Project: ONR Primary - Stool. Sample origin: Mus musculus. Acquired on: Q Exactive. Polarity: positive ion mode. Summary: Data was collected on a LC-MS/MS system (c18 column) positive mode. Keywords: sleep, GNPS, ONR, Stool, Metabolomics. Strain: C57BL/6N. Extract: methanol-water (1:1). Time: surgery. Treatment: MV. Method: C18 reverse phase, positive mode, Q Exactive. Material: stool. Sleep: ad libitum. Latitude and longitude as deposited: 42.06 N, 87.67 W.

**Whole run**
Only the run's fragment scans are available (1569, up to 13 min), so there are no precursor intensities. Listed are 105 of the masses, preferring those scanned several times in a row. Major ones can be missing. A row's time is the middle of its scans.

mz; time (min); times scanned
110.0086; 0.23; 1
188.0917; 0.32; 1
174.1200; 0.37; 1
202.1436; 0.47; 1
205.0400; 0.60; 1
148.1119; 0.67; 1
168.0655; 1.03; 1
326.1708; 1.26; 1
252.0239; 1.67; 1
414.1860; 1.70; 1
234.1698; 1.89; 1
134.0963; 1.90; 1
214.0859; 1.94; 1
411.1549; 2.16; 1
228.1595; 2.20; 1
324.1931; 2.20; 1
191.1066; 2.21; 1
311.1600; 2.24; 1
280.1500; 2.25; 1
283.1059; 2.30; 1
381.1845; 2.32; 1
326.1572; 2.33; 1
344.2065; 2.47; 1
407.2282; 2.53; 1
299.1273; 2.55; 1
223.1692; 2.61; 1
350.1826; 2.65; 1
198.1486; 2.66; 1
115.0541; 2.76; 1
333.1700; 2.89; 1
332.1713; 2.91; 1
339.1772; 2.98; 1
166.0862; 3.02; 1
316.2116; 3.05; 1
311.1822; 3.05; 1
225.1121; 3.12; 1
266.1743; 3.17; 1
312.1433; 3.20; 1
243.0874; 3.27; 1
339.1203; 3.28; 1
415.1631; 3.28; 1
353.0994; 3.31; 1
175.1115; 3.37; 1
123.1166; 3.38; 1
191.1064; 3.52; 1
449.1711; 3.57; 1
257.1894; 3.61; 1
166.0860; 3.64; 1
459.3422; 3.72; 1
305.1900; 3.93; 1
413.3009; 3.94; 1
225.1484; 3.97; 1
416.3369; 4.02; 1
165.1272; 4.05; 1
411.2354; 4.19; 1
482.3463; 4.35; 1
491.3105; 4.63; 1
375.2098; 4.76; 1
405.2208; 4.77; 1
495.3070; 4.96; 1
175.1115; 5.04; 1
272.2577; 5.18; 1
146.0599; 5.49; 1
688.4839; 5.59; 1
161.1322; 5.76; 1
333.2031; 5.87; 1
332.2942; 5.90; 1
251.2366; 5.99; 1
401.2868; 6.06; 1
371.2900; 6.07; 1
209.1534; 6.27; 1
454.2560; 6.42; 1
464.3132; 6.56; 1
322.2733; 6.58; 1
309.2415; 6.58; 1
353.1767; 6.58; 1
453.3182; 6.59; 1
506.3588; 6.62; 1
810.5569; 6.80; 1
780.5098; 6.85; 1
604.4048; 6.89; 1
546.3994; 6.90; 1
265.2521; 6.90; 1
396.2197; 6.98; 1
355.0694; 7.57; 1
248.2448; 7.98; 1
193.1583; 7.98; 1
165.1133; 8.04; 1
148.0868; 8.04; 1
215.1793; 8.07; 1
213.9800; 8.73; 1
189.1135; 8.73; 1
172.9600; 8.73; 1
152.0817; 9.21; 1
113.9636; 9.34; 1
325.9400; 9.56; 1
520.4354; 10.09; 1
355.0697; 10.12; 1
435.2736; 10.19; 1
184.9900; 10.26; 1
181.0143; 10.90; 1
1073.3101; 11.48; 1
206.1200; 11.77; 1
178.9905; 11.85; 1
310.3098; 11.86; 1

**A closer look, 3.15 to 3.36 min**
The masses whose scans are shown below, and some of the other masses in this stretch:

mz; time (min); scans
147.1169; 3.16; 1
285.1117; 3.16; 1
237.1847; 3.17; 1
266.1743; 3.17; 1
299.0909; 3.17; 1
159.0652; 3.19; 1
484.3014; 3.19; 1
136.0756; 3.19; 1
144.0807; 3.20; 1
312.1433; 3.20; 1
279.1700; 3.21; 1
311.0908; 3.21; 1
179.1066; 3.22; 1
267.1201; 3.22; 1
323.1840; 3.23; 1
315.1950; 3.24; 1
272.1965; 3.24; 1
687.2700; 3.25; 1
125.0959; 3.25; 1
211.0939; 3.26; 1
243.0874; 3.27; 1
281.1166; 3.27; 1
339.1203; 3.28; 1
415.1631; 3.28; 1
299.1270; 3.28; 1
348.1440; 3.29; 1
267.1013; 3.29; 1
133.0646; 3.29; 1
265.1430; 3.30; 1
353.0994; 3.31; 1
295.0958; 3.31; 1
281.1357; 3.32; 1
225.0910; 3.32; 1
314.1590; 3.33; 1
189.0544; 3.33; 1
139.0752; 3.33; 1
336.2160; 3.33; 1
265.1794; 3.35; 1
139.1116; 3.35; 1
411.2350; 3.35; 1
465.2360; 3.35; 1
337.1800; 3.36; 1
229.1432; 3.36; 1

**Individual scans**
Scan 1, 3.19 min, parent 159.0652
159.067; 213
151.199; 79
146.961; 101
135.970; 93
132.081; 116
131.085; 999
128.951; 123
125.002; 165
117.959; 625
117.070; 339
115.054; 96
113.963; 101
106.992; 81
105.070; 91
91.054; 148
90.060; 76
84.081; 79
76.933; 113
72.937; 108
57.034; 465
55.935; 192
Ion formula probably C7H11O4+. This scan alone may not settle the call.

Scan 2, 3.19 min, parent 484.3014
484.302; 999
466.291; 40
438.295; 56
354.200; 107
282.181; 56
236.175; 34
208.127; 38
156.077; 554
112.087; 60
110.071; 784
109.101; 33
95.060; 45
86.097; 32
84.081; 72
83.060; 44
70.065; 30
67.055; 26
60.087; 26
Ion formula probably C24H42N3O7+. Estimated probability 0.62.
Peaks:
  83.060 C4H7N2+
  84.081 C5H10N+
  86.097 C5H12N+
  95.060 C5H7N2+
  109.101 C8H13+
  110.071 C5H8N3+
  112.087 C5H10N3+
  156.077 C6H10N3O2+
  236.175 C13H22N3O+
  282.181 C14H24N3O3+
  354.200 C17H28N3O5+ (C7H14O2 lost)
  438.295 C23H40N3O5+ (CH2O2 lost)
  466.291 C24H40N3O6+ (H2O lost)
  484.302 precursor

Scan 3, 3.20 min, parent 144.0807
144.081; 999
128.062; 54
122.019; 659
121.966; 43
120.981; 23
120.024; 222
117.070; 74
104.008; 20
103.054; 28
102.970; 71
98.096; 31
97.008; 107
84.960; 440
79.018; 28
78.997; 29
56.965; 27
The ion is C10H10N+. This ion alone may not settle the call. Much of the strong signal is not assigned to this ion.

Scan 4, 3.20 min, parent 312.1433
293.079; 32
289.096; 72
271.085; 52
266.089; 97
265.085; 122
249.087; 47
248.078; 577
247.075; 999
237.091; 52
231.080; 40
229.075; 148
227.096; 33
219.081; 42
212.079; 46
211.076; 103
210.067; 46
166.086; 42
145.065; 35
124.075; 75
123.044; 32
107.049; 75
The ion is C15H22NO6+. This scan alone may not settle the call. Much of the strong signal is not assigned to this ion.

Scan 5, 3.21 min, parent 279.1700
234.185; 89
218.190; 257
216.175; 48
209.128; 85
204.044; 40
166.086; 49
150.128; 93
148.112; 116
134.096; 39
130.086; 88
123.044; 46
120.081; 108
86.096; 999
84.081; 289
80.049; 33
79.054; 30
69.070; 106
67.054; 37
[M+H]+ of C15H22N2O3; a weak lead is H-Ile-Phe, CCC(C)C(N)C(=O)NC(Cc1ccccc1)C(=O)O or something close to it. Estimated probability 0.52. Class: Carboxylic acids and derivatives.
Peaks:
  69.070 C5H9+
  84.081 C5H10N+ (C10H13NO3 lost)
  86.096 C5H12N+ (C10H11NO3 lost)
  120.081 C8H10N+ (C7H13NO3 lost)
  123.044 C7H7O2+ (C8H16N2O lost)
  130.086 C6H12NO2+ (C9H11NO lost)
  148.112 C10H14N+ (C5H9NO3 lost)
  150.128 C10H16N+ (C5H7NO3 lost)
  166.086 C9H12NO2+ (C6H11NO lost)
  209.128 C11H17N2O2+ (C4H6O lost)
Candidates for C15H22N2O3 [M+H]+, with the chance of each:
  H-Ile-Phe, CCC(C)C(N)C(=O)NC(Cc1ccccc1)C(=O)O, p=15%
  H-Leu-Phe-OH, CC(C)CC(N)C(=O)NC(Cc1ccccc1)C(=O)O, p=4%
  not listed, p=81%

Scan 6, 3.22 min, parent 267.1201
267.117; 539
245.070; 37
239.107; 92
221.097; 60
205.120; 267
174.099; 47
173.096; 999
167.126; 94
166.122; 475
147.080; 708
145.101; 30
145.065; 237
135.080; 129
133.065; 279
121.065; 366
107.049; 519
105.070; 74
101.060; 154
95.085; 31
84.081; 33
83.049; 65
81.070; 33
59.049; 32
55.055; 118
Low-mass fragments fit 105.070 C8H9+, 101.060 C5H9O2+, 83.049 C5H7O+, 55.055 C4H7+.

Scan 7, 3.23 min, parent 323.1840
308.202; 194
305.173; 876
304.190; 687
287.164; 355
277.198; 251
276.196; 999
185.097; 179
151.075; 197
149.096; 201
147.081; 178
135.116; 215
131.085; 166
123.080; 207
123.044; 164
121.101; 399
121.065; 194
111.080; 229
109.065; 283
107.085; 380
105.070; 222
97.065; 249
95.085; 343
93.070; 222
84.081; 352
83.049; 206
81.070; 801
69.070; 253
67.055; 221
Losses from the precursor: H2O to 305.173, 2 H2O to 287.164. Low-mass fragments fit 149.096 C10H13O+, 135.116 C10H15+, 131.085 C10H11+, 123.080 C8H11O+, 121.101 C9H13+, 121.065 C8H9O+, 111.080 C7H11O+, 109.065 C7H9O+, 107.085 C8H11+, 105.070 C8H9+, 97.065 C6H9O+, 95.085 C7H11+, 93.070 C7H9+, 84.081 C5H10N+, 83.049 C5H7O+, 81.070 C6H9+, 69.070 C5H9+, 67.055 C5H7+. Often a marker: 84.081 (lysine or pipecolate immonium); isomers are possible.

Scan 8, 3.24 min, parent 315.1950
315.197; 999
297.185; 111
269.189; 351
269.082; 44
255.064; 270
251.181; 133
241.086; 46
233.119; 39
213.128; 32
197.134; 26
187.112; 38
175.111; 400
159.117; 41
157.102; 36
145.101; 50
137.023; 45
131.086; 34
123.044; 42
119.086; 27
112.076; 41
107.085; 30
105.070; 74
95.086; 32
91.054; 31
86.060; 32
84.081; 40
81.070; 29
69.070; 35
Losses from the precursor: H2O to 297.185, CH2O2 to 269.189. Low-mass fragments fit 159.117 C12H15+, 145.101 C11H13+, 131.086 C10H11+, 123.044 C7H7O2+, 119.086 C9H11+, 112.076 C6H10NO+, 107.085 C8H11+, 105.070 C8H9+, 95.086 C7H11+, 91.054 C7H7+, 86.060 C4H8NO+, 84.081 C5H10N+, 81.070 C6H9+, 69.070 C5H9+.

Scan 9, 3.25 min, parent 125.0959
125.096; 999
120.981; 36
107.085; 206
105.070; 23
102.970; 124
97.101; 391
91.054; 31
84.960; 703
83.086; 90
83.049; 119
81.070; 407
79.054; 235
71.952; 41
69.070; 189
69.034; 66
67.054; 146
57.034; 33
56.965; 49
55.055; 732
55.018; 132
Likely formula C8H12O ([M+H]+, ion C8H13O+). Estimated probability 0.79.
Peaks:
  55.018 C3H3O+ (C5H10 lost)
  55.055 C4H7+ (C4H6O lost)
  57.034 C3H5O+ (C5H8 lost)
  67.054 C5H7+ (C3H6O lost)
  69.034 C4H5O+ (C4H8 lost)
  69.070 C5H9+ (C3H4O lost)
  79.054 C6H7+ (C2H6O lost)
  81.070 C6H9+ (C2H4O lost)
  83.049 C5H7O+ (C3H6 lost)
  83.086 C6H11+ (C2H2O lost)
  91.054 C7H7+
  97.101 C7H13+ (CO lost)
  107.085 C8H11+ (H2O lost)
  125.096 precursor

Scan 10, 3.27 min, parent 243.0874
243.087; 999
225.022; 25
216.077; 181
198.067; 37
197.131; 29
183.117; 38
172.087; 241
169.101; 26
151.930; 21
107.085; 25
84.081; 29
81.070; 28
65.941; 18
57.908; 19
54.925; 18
Likely lumichrome, Cc1cc2nc3[nH]c(=O)[nH]c(=O)c3nc2cc1C (C12H10N4O2, [M+H]+). Estimated probability 0.89.
Peaks:
  172.087 C10H10N3+ (C2HNO2 lost)
  216.077 C11H10N3O2+ (HCN lost)
  243.087 precursor
Candidates for C12H10N4O2 [M+H]+, with the chance of each:
  lumichrome, Cc1cc2nc3[nH]c(=O)[nH]c(=O)c3nc2cc1C, p=89%
  not listed, p=11%

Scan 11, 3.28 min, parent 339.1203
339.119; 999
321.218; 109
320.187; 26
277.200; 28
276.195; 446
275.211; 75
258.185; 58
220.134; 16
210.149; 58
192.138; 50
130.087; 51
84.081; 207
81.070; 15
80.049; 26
Low-mass fragments fit 130.087 C6H12NO2+, 84.081 C5H10N+, 80.049 C5H6N+. Often a marker: 84.081 (lysine or pipecolate immonium); isomers are possible.

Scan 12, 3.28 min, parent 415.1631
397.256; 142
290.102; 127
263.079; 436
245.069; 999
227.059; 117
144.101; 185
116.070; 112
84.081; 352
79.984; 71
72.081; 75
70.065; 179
Low-mass fragments fit 116.070 C5H10NO2+, 84.081 C5H10N+, 72.081 C4H10N+, 70.065 C4H8N+. Often a marker: 84.081 (lysine or pipecolate immonium), 70.065 (proline immonium); isomers are possible.

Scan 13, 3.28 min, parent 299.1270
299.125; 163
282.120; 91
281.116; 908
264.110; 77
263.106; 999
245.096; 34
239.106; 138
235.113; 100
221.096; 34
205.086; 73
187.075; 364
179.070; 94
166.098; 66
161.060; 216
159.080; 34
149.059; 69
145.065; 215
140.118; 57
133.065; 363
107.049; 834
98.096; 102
Likely Enterolactone, O=C1OCC(Cc2cccc(O)c2)C1Cc1cccc(O)c1 (C18H18O4, [M+H]+). Estimated probability 0.86. Class: Furanoid lignans.
Peaks:
  107.049 C7H7O+ (C11H12O3 lost)
  133.065 C9H9O+ (C9H10O3 lost)
  145.065 C10H9O+ (C8H10O3 lost)
  149.059 C9H9O2+ (C9H10O2 lost)
  161.060 C10H9O2+ (C8H10O2 lost)
  179.070 C10H11O3+ (C8H8O lost)
  187.075 C12H11O2+ (C6H8O2 lost)
  205.086 C12H13O3+ (C6H6O lost)
  239.106 C16H15O2+ (C2H4O2 lost)
  263.106 C18H15O2+ (2 H2O lost)
  281.116 C18H17O3+ (H2O lost)
  299.125 precursor
Candidates for C18H18O4 [M+H]+, with the chance of each:
  Enterolactone, O=C1OCC(Cc2cccc(O)c2)C1Cc1cccc(O)c1, p=86%
  not listed, p=14%

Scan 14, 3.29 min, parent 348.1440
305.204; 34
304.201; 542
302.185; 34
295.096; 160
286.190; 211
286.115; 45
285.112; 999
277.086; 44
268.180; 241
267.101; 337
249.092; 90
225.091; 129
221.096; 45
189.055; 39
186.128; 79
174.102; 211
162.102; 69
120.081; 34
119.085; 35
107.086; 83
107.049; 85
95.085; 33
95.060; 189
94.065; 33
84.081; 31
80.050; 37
Likely formula C18H18O6 ([M+NH4]+, ion C18H22NO6+). This scan alone may not settle the call. Estimated probability 0.84.
Peaks:
  107.049 C7H7O+
  107.086 C8H11+
  186.128 C13H16N+ (C5H6O6 lost)
  221.096 C16H13O+
  225.091 C15H13O2+ (C3H9NO4 lost)
  249.092 C17H13O2+
  267.101 C17H15O3+
  277.086 C18H13O3+
  285.112 C17H17O4+ (CH5NO2 lost)
  295.096 C18H15O4+ (2 H2O + NH3 lost)

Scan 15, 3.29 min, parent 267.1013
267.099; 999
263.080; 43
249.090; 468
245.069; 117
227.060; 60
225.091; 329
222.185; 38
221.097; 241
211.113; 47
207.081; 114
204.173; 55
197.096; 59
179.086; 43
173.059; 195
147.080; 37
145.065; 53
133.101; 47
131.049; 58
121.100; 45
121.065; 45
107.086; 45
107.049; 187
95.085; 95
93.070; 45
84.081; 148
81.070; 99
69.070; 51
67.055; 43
Losses from the precursor: H2O to 249.090, C2H2O to 225.091, CH2O2 to 221.097, C2H4O2 to 207.081. Low-mass fragments fit 121.065 C8H9O+, 107.086 C8H11+, 107.049 C7H7O+, 95.085 C7H11+, 93.070 C7H9+, 84.081 C5H10N+, 81.070 C6H9+, 69.070 C5H9+, 67.055 C5H7+. Often a marker: 84.081 (lysine or pipecolate immonium); isomers are possible.

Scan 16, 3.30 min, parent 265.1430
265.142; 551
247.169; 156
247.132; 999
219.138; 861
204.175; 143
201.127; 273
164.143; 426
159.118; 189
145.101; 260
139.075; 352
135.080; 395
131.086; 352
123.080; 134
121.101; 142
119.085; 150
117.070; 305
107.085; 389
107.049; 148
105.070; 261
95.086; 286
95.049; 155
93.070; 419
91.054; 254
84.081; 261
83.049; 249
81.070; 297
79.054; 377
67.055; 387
Losses from the precursor: H2O to 247.132, CH2O2 to 219.138, CH2O2 + H2O to 201.127, C6H10O4 to 119.085. Low-mass fragments fit 145.101 C11H13+, 135.080 C9H11O+, 131.086 C10H11+, 123.080 C8H11O+, 121.101 C9H13+, 119.085 C9H11+, 117.070 C9H9+, 107.085 C8H11+, 107.049 C7H7O+, 105.070 C8H9+, 95.086 C7H11+, 95.049 C6H7O+, 93.070 C7H9+, 91.054 C7H7+, 84.081 C5H10N+, 83.049 C5H7O+, 81.070 C6H9+, 79.054 C6H7+, 67.055 C5H7+. Often a marker: 91.054 (benzyl or tropylium), 84.081 (lysine or pipecolate immonium); isomers are possible.

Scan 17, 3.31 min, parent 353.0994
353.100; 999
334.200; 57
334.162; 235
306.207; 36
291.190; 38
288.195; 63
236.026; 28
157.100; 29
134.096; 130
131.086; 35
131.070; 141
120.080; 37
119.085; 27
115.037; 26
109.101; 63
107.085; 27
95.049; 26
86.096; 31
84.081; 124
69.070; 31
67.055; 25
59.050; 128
Comes out with scan 14, and together they fit one molecule, C18H18O6, as [M+NH4]+ there and [M+Na]+ here. From this scan alone: Low-mass fragments fit 134.096 C9H12N+, 131.086 C10H11+, 120.080 C8H10N+, 119.085 C9H11+, 109.101 C8H13+, 107.085 C8H11+, 86.096 C5H12N+, 84.081 C5H10N+, 69.070 C5H9+, 67.055 C5H7+, 59.050 C3H7O+. Often a marker: 120.080 (phenylalanine immonium), 84.081 (lysine or pipecolate immonium); isomers are possible.

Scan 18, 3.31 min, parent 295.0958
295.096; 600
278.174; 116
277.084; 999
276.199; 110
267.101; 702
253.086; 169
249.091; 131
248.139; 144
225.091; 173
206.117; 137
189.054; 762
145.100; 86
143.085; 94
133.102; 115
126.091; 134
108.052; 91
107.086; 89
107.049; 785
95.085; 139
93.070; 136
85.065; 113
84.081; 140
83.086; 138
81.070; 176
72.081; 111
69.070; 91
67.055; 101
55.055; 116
Elutes with scan 14, and the two masses fit one molecule, C18H18O6, as [M+NH4]+ there and [M+H-2H2O]+ here. Going by this scan only: Losses from the precursor: H2O to 277.084, CO to 267.101, C2H2O to 253.086, CH2O2 to 249.091. Low-mass fragments fit 143.085 C11H11+, 133.102 C10H13+, 126.091 C7H12NO+, 107.086 C8H11+, 107.049 C7H7O+, 95.085 C7H11+, 93.070 C7H9+, 85.065 C5H9O+, 84.081 C5H10N+, 83.086 C6H11+, 81.070 C6H9+, 72.081 C4H10N+, 69.070 C5H9+, 67.055 C5H7+, 55.055 C4H7+.

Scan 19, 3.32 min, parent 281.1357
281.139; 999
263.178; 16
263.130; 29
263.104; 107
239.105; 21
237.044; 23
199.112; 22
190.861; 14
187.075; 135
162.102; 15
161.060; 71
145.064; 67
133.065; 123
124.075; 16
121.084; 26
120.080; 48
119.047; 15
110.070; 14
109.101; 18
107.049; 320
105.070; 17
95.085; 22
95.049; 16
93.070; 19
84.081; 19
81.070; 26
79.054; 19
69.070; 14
Low-mass fragments fit 120.080 C8H10N+, 109.101 C8H13+, 105.070 C8H9+, 95.085 C7H11+, 95.049 C6H7O+, 93.070 C7H9+, 84.081 C5H10N+, 81.070 C6H9+, 79.054 C6H7+.

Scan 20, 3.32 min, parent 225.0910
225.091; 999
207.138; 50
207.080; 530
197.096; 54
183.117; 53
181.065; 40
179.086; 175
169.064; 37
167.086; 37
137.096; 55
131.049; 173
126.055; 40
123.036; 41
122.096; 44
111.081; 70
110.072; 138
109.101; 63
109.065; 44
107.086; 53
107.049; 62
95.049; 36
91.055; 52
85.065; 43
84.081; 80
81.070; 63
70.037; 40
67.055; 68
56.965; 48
Losses from the precursor: H2O to 207.080, CO to 197.096, CH2O2 to 179.086. Low-mass fragments fit 122.096 C8H12N+, 107.049 C7H7O+, 91.055 C7H7+, 85.065 C5H9O+, 84.081 C5H10N+, 67.055 C5H7+. Often a marker: 84.081 (lysine or pipecolate immonium); isomers are possible.

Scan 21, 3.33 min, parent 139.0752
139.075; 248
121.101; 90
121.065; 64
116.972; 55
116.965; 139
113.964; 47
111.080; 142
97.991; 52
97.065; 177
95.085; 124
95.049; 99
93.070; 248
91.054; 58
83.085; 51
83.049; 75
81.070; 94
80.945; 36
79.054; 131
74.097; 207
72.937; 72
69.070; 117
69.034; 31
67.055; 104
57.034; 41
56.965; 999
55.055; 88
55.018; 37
The ion is C8H11O2+.

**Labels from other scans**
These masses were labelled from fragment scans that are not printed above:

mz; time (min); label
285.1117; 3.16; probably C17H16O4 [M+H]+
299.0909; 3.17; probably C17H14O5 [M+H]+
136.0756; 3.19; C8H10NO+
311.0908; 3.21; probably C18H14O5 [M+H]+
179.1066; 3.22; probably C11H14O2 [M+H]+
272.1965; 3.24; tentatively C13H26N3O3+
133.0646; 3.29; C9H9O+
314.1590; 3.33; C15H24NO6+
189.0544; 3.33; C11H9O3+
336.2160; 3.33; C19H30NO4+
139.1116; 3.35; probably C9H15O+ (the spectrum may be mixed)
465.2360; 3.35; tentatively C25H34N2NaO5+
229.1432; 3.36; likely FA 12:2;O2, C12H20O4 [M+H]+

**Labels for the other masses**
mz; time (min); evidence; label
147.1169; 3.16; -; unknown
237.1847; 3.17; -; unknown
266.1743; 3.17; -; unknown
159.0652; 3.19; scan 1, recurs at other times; tentatively C7H11O4+ (perhaps background, or a peak's tail)
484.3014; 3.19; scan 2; tentatively C24H42N3O7+
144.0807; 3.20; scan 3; probably C10H10N+ (the spectrum may be mixed)
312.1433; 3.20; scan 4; probably C15H22NO6+ (the spectrum may be mixed)
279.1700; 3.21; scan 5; tentatively H-Ile-Phe or an isomer, C15H22N2O3 [M+H]+
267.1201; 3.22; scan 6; unknown
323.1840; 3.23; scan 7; unknown
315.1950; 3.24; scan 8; unknown
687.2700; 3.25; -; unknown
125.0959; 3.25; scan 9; probably C8H12O [M+H]+
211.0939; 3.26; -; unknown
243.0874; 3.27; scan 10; likely lumichrome, C12H10N4O2 [M+H]+
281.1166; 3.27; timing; probably [M+H-H2O]+ of the molecule that gives 299.1270 (likely Enterolactone)
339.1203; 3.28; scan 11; unknown
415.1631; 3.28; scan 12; unknown
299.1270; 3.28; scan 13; likely Enterolactone, C18H18O4 [M+H]+
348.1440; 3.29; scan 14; probably C18H18O6 [M+NH4]+
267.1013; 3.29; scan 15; unknown
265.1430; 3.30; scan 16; unknown
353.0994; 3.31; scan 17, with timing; probably [M+Na]+ of the molecule that gives 348.1440 (C18H18O6)
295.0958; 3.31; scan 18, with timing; probably [M+H-2H2O]+ of the molecule that gives 348.1440 (C18H18O6)
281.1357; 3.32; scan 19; unknown
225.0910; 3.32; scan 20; unknown
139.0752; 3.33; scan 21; probably C8H11O2+
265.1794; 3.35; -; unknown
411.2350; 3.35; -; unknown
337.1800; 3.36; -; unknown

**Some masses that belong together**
- At 3.28 min, 2 masses probably come from one molecule, likely Enterolactone (C18H18O4): 299.1270 [M+H]+ and 281.1166 [M+H-H2O]+.
- At 3.29 min, 3 masses probably come from one molecule, C18H18O6: 348.1440 [M+NH4]+, 353.0994 [M+Na]+ and 295.0958 [M+H-2H2O]+.